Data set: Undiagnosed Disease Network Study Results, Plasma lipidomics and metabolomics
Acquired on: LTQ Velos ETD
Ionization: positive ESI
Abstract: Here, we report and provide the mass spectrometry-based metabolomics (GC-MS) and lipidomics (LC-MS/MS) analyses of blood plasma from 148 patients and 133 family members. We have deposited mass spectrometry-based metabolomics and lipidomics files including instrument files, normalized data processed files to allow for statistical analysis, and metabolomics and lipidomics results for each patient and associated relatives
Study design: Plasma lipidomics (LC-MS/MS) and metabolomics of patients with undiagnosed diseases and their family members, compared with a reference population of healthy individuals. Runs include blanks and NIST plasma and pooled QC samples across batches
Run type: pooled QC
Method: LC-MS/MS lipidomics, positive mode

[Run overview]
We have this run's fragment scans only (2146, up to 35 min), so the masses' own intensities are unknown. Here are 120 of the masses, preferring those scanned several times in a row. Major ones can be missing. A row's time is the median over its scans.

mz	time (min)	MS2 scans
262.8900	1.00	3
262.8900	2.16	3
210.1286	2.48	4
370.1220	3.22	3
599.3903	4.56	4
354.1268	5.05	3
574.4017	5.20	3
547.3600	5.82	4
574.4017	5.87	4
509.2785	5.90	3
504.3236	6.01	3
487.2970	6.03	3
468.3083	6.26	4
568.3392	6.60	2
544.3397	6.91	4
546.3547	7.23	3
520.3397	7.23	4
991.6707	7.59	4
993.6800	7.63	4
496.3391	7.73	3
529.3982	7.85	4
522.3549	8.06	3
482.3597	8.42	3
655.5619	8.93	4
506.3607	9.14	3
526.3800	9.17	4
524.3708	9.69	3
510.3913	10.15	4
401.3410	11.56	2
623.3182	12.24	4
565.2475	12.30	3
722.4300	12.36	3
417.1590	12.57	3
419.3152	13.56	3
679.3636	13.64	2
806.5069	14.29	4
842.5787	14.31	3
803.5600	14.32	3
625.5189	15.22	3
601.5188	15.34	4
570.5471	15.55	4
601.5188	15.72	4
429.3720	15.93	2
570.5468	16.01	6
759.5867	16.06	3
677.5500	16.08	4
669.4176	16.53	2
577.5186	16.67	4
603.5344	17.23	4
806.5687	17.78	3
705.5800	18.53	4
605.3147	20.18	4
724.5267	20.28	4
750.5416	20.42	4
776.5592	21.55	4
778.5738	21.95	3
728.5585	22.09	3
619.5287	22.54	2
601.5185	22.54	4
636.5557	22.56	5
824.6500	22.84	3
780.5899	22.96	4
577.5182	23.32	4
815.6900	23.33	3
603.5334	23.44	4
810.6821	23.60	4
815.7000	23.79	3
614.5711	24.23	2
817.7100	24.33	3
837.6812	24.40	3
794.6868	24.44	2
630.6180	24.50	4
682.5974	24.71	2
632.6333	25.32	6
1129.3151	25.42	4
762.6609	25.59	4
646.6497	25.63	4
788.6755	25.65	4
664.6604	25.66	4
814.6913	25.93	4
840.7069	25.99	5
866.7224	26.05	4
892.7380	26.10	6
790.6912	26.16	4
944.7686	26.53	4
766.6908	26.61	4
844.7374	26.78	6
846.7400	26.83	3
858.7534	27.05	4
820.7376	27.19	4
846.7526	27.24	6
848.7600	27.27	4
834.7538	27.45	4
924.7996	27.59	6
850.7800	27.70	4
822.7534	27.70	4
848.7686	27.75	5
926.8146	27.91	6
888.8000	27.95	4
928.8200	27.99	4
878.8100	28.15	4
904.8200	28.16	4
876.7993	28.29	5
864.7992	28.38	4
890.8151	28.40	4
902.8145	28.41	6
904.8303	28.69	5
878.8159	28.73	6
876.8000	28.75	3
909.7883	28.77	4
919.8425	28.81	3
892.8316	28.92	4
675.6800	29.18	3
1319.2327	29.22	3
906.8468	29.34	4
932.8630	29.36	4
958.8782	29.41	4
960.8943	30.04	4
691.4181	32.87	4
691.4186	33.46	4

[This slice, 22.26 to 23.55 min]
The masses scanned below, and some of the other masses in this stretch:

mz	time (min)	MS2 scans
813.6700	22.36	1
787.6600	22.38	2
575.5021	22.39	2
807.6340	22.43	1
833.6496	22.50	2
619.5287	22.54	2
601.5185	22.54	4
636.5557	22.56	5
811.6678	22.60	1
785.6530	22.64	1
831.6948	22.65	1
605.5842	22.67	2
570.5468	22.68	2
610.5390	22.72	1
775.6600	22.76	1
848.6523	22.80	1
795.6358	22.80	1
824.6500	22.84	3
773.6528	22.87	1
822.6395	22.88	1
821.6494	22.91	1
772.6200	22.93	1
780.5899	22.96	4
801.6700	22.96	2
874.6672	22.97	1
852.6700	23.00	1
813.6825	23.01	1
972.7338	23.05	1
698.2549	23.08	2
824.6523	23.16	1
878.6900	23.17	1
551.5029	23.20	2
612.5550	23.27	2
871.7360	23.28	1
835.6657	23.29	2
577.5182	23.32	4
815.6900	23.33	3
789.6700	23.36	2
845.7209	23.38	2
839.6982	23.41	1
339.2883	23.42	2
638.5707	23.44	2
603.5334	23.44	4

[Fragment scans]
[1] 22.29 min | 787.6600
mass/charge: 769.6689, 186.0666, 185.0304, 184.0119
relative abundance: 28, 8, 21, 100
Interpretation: Ion formula probably C45H90N2O6P+. The selected precursor is its M+2 isotope peak.

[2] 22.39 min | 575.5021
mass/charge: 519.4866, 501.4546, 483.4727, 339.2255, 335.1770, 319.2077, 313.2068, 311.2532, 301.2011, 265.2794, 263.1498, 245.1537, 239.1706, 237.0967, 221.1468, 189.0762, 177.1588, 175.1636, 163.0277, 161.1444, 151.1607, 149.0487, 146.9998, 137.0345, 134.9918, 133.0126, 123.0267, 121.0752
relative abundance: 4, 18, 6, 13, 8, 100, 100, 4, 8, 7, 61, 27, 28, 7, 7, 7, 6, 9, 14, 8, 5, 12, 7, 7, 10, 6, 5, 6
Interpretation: The ion is C37H67O4+. A better scan would help confirm this. Some main peaks are unassigned, so the spectrum may be mixed.

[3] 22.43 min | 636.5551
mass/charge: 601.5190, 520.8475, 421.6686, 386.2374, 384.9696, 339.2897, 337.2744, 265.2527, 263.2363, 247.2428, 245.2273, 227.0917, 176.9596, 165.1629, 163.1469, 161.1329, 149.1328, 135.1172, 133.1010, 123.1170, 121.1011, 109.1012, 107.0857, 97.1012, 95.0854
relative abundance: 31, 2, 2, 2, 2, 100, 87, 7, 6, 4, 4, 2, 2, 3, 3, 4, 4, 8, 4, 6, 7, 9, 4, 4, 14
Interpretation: Fragments are those of a diacylglycerol. Mass fits DG 18:1_18:2, C39H70O5, as [M+NH4]+. Double-bond positions are not determined.
Fragment ions:
601.5190 = C39H69O4+ loss of H2O + NH3
339.2897 = C21H39O3+
337.2744 = C21H37O3+
265.2527 = C18H33O+
263.2363 = C18H31O+
247.2428 = C18H31+
149.1328 = C11H17+
135.1172 = C10H15+
123.1170 = C9H15+
121.1011 = C9H13+
109.1012 = C8H13+
97.1012 = C7H13+
95.0854 = C7H11+

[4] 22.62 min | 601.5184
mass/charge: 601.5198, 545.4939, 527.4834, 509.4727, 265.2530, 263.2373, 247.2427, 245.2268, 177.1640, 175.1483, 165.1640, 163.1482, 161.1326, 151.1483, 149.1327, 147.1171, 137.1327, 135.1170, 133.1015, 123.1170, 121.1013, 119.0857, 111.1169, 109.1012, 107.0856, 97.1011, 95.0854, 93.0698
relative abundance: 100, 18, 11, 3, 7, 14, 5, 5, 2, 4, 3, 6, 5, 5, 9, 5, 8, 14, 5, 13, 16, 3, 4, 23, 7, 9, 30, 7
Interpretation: Appears at about the same time as scan 3, and together they fit one molecule, C39H70O5, as [M+NH4]+ there and [M+H-H2O]+ here. So this ion is probably C39H69O4+.
Fragment ions:
601.5198 = C39H69O4+ (precursor)
545.4939 = C36H65O3+ loss of C3H4O
527.4834 = C36H63O2+ loss of C3H6O2
509.4727 = C36H61O+ loss of C3H8O3
265.2530 = C18H33O+
263.2373 = C18H31O+
247.2427 = C18H31+
245.2268 = C18H29+
177.1640 = C13H21+
175.1483 = C13H19+
165.1640 = C12H21+
163.1482 = C12H19+
161.1326 = C12H17+
151.1483 = C11H19+
149.1327 = C11H17+
147.1171 = C11H15+
137.1327 = C10H17+
135.1170 = C10H15+
133.1015 = C10H13+
123.1170 = C9H15+
121.1013 = C9H13+
119.0857 = C9H11+
111.1169 = C8H15+
109.1012 = C8H13+
107.0856 = C8H11+
97.1011 = C7H13+
95.0854 = C7H11+
93.0698 = C7H9+

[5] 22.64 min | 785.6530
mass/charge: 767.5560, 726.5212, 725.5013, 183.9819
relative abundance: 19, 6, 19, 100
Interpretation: Ion formula probably C45H90N2O6P+. A better scan would help confirm this. Some main peaks are unassigned, so the spectrum may be mixed.

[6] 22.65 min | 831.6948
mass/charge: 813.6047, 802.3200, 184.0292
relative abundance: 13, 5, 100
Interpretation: Probably SM 42:1;O3, C47H95N2O7P, as [M+H]+. A better scan would help confirm this. Estimated probability 0.73.
Fragment ions:
184.0292 = C8H9O3P+•

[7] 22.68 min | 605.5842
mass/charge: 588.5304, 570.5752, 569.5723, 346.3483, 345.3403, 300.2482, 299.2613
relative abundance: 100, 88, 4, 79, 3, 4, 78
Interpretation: Reads as inorganic or metal-containing ion. A better scan would help confirm this. Estimated probability 0.78.

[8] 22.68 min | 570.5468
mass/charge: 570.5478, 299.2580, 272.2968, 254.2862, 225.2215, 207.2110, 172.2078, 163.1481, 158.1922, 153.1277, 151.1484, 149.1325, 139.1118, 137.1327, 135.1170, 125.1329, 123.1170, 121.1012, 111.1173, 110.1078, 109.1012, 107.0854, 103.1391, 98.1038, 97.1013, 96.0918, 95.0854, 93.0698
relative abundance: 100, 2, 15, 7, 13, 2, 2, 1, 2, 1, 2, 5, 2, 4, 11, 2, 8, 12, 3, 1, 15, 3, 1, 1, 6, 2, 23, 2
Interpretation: Fragments with one fitting formula: 163.1481 C12H19+, 153.1277 C10H17O+, 151.1484 C11H19+, 149.1325 C11H17+, 139.1118 C9H15O+, 137.1327 C10H17+, 135.1170 C10H15+, 125.1329 C9H17+, 123.1170 C9H15+, 121.1012 C9H13+, 111.1173 C8H15+, 109.1012 C8H13+, 107.0854 C8H11+, 97.1013 C7H13+, 95.0854 C7H11+, 93.0698 C7H9+.

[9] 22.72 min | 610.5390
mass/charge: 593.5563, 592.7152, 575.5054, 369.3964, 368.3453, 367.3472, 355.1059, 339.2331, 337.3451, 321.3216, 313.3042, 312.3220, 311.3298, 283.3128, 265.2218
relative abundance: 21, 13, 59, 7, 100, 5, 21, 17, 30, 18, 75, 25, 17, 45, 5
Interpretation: Ion formula probably C37H72NO5+.

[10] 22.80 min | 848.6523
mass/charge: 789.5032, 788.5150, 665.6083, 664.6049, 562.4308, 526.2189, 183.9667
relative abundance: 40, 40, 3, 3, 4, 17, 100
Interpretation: Ion formula probably C50H91NO7P+. A better scan would help confirm this. Some main peaks are unassigned, so the spectrum may be mixed.

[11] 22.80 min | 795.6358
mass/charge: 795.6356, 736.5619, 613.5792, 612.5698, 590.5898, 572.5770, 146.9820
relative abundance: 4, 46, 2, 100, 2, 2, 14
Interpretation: C44H89N2NaO6P+; most likely C44H89N2O6P as [M+Na]+. No structure assigned. Estimated probability 0.78.
Fragment ions:
795.6356 = C44H89N2NaO6P+ (precursor)
736.5619 = C41H80NNaO6P+ loss of C3H9N
146.9820 = C2H5NaO4P+

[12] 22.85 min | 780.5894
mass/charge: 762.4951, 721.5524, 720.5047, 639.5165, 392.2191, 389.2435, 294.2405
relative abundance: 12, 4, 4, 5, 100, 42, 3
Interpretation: The ion is C45H83NO7P+. Estimated probability 0.98. Likely class: Glycerophospholipids. A better scan would help confirm this.
Fragment ions:
392.2191 = C18H35NO6P+

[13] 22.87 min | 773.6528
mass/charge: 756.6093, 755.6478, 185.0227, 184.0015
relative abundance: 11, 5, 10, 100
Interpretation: Elutes with scan 11, and together they fit one molecule, C44H89N2O6P, as [M+Na]+ there and [M+H]+ here. Probably SM 39:1;O2, C44H89N2O6P, as [M+H]+. A better scan would help confirm this. Estimated probability 0.87.
Fragment ions:
184.0015 = C3H7NO6P+

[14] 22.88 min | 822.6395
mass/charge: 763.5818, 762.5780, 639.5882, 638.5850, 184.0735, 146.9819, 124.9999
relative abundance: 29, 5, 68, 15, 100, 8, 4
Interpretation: A weak lead: PC O-40:5, C48H88NO7P, [M+H]+. Estimated probability 0.56.
Fragment ions:
762.5780 = C45H81NO6P+ loss of C3H8O
639.5882 = C47H75+
184.0735 = C5H15NO4P+

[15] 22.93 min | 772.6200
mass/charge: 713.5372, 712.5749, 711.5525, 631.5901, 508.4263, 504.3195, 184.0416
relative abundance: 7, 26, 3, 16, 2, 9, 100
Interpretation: Ion formula probably C44H87NO7P+. A better scan would help confirm this. Some main peaks are unassigned, so the spectrum may be mixed.

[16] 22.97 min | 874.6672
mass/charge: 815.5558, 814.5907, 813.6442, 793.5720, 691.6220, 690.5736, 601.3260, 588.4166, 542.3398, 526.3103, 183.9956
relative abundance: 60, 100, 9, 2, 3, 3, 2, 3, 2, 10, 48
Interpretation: Ion formula probably C52H93NO7P+. A better scan would help confirm this. Estimated probability 0.73.
Fragment ions:
814.5907 = C49H83O7P+•

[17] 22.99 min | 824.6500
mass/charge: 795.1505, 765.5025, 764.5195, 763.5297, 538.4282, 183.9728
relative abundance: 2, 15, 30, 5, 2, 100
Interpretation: The ion is C48H91NO7P+. A better scan would help confirm this. Some main peaks are unassigned, so the spectrum may be mixed.

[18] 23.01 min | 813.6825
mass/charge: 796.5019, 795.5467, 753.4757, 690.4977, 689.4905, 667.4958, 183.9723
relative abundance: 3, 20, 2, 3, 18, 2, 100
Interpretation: Ion formula probably C47H94N2O6P+. A better scan would help confirm this. Some main peaks are unassigned, so the spectrum may be mixed.

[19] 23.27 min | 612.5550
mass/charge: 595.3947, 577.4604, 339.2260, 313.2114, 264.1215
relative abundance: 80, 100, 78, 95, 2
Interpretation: The ion is C37H74NO5+. A better scan would help confirm this. Some main peaks are unassigned, so the spectrum may be mixed.

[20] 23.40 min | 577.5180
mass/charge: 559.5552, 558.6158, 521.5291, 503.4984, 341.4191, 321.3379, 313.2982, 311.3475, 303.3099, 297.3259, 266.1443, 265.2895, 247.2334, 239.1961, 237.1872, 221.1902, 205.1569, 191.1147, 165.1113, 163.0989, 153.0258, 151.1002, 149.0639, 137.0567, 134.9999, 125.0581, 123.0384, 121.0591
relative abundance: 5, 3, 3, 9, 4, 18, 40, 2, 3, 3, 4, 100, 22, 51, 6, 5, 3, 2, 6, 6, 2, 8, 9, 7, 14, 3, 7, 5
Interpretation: The ion is C37H69O4+. A better scan would help confirm this.

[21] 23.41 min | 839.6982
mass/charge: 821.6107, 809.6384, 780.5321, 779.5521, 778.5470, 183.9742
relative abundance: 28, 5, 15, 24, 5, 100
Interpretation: Ion formula probably C49H96N2O6P+. A better scan would help confirm this.

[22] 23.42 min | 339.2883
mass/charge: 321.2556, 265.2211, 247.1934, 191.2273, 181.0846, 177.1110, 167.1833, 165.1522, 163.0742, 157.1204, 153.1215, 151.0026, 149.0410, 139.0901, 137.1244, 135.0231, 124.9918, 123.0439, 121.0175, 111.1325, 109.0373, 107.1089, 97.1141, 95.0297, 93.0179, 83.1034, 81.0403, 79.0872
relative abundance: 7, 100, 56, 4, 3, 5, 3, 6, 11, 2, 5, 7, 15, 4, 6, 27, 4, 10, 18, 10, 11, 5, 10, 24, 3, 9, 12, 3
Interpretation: The ion is C21H39O3+. A better scan would help confirm this. Some main peaks are unassigned, so the spectrum may be mixed.

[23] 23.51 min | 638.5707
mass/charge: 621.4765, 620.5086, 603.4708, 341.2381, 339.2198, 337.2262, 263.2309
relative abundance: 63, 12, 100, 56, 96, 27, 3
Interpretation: The ion is C39H76NO5+. A better scan would help confirm this.

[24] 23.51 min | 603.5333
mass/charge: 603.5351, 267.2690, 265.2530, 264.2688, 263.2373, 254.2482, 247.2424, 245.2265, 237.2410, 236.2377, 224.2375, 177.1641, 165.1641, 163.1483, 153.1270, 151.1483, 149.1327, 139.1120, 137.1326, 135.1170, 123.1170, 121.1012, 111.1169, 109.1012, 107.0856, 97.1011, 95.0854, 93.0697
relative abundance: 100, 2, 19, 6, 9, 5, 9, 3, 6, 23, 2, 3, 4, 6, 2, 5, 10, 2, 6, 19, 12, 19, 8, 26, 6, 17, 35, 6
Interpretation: C39H71O4+; most likely C39H72O5 as [M+H-H2O]+. No structure assigned. Estimated probability 0.87. Likely class: Glycerolipids.
Fragment ions:
603.5351 = C39H71O4+ (precursor)
267.2690 = C18H35O+
265.2530 = C18H33O+
263.2373 = C18H31O+
247.2424 = C18H31+
245.2265 = C18H29+
177.1641 = C13H21+
165.1641 = C12H21+
163.1483 = C12H19+
153.1270 = C10H17O+
151.1483 = C11H19+
149.1327 = C11H17+
139.1120 = C9H15O+
137.1326 = C10H17+
135.1170 = C10H15+
123.1170 = C9H15+
121.1012 = C9H13+
111.1169 = C8H15+
109.1012 = C8H13+
107.0856 = C8H11+
97.1011 = C7H13+
95.0854 = C7H11+
93.0697 = C7H9+

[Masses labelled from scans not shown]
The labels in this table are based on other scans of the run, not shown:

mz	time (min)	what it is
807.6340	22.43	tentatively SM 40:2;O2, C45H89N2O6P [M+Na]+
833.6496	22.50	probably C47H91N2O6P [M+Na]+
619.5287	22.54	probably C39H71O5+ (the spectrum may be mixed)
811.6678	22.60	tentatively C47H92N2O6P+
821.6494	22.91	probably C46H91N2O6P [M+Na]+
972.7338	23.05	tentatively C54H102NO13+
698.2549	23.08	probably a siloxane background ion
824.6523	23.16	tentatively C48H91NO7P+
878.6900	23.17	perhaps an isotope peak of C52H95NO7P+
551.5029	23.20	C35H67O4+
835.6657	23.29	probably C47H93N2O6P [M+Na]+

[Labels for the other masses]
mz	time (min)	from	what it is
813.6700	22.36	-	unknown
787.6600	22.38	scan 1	perhaps an isotope peak of C45H90N2O6P+
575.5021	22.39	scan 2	probably C37H67O4+ (the spectrum may be mixed)
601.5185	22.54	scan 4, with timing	probably [M+H-H2O]+ of the molecule that gives 636.5557 (DG 18:1_18:2)
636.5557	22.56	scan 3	DG 18:1_18:2, C39H70O5 [M+NH4]+
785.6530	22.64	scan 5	tentatively C45H90N2O6P+ (the spectrum may be mixed)
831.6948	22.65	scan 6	likely SM 42:1;O3, C47H95N2O7P [M+H]+
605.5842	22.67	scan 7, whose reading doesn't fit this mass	unknown
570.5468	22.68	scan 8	unknown
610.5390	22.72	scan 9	tentatively C37H72NO5+
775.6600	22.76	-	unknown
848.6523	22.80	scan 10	tentatively C50H91NO7P+ (the spectrum may be mixed)
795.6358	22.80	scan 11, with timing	probably [M+Na]+ of the molecule that gives 773.6528 (likely SM 39:1;O2)
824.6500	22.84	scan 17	probably C48H91NO7P+ (the spectrum may be mixed)
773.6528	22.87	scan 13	likely SM 39:1;O2, C44H89N2O6P [M+H]+
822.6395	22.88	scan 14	tentatively PC O-40:5, C48H88NO7P [M+H]+
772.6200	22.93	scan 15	tentatively C44H87NO7P+ (the spectrum may be mixed)
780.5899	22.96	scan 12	probably C45H83NO7P+
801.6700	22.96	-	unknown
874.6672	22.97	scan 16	tentatively C52H93NO7P+
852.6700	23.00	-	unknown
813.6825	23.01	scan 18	tentatively C47H94N2O6P+ (the spectrum may be mixed)
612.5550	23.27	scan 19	probably C37H74NO5+ (the spectrum may be mixed)
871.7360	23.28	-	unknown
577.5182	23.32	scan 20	probably C37H69O4+
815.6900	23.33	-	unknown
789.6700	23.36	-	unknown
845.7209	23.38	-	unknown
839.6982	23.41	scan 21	tentatively C49H96N2O6P+
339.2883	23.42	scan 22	probably C21H39O3+ (the spectrum may be mixed)
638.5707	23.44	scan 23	probably C39H76NO5+
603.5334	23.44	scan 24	probably C39H72O5 [M+H-H2O]+

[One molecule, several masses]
- At 22.56 min, 2 masses probably come from one molecule, DG 18:1_18:2 (C39H70O5): 636.5557 [M+NH4]+ and 601.5185 [M+H-H2O]+.
- At 22.87 min, 2 masses probably come from one molecule, likely SM 39:1;O2 (C44H89N2O6P): 773.6528 [M+H]+ and 795.6358 [M+Na]+.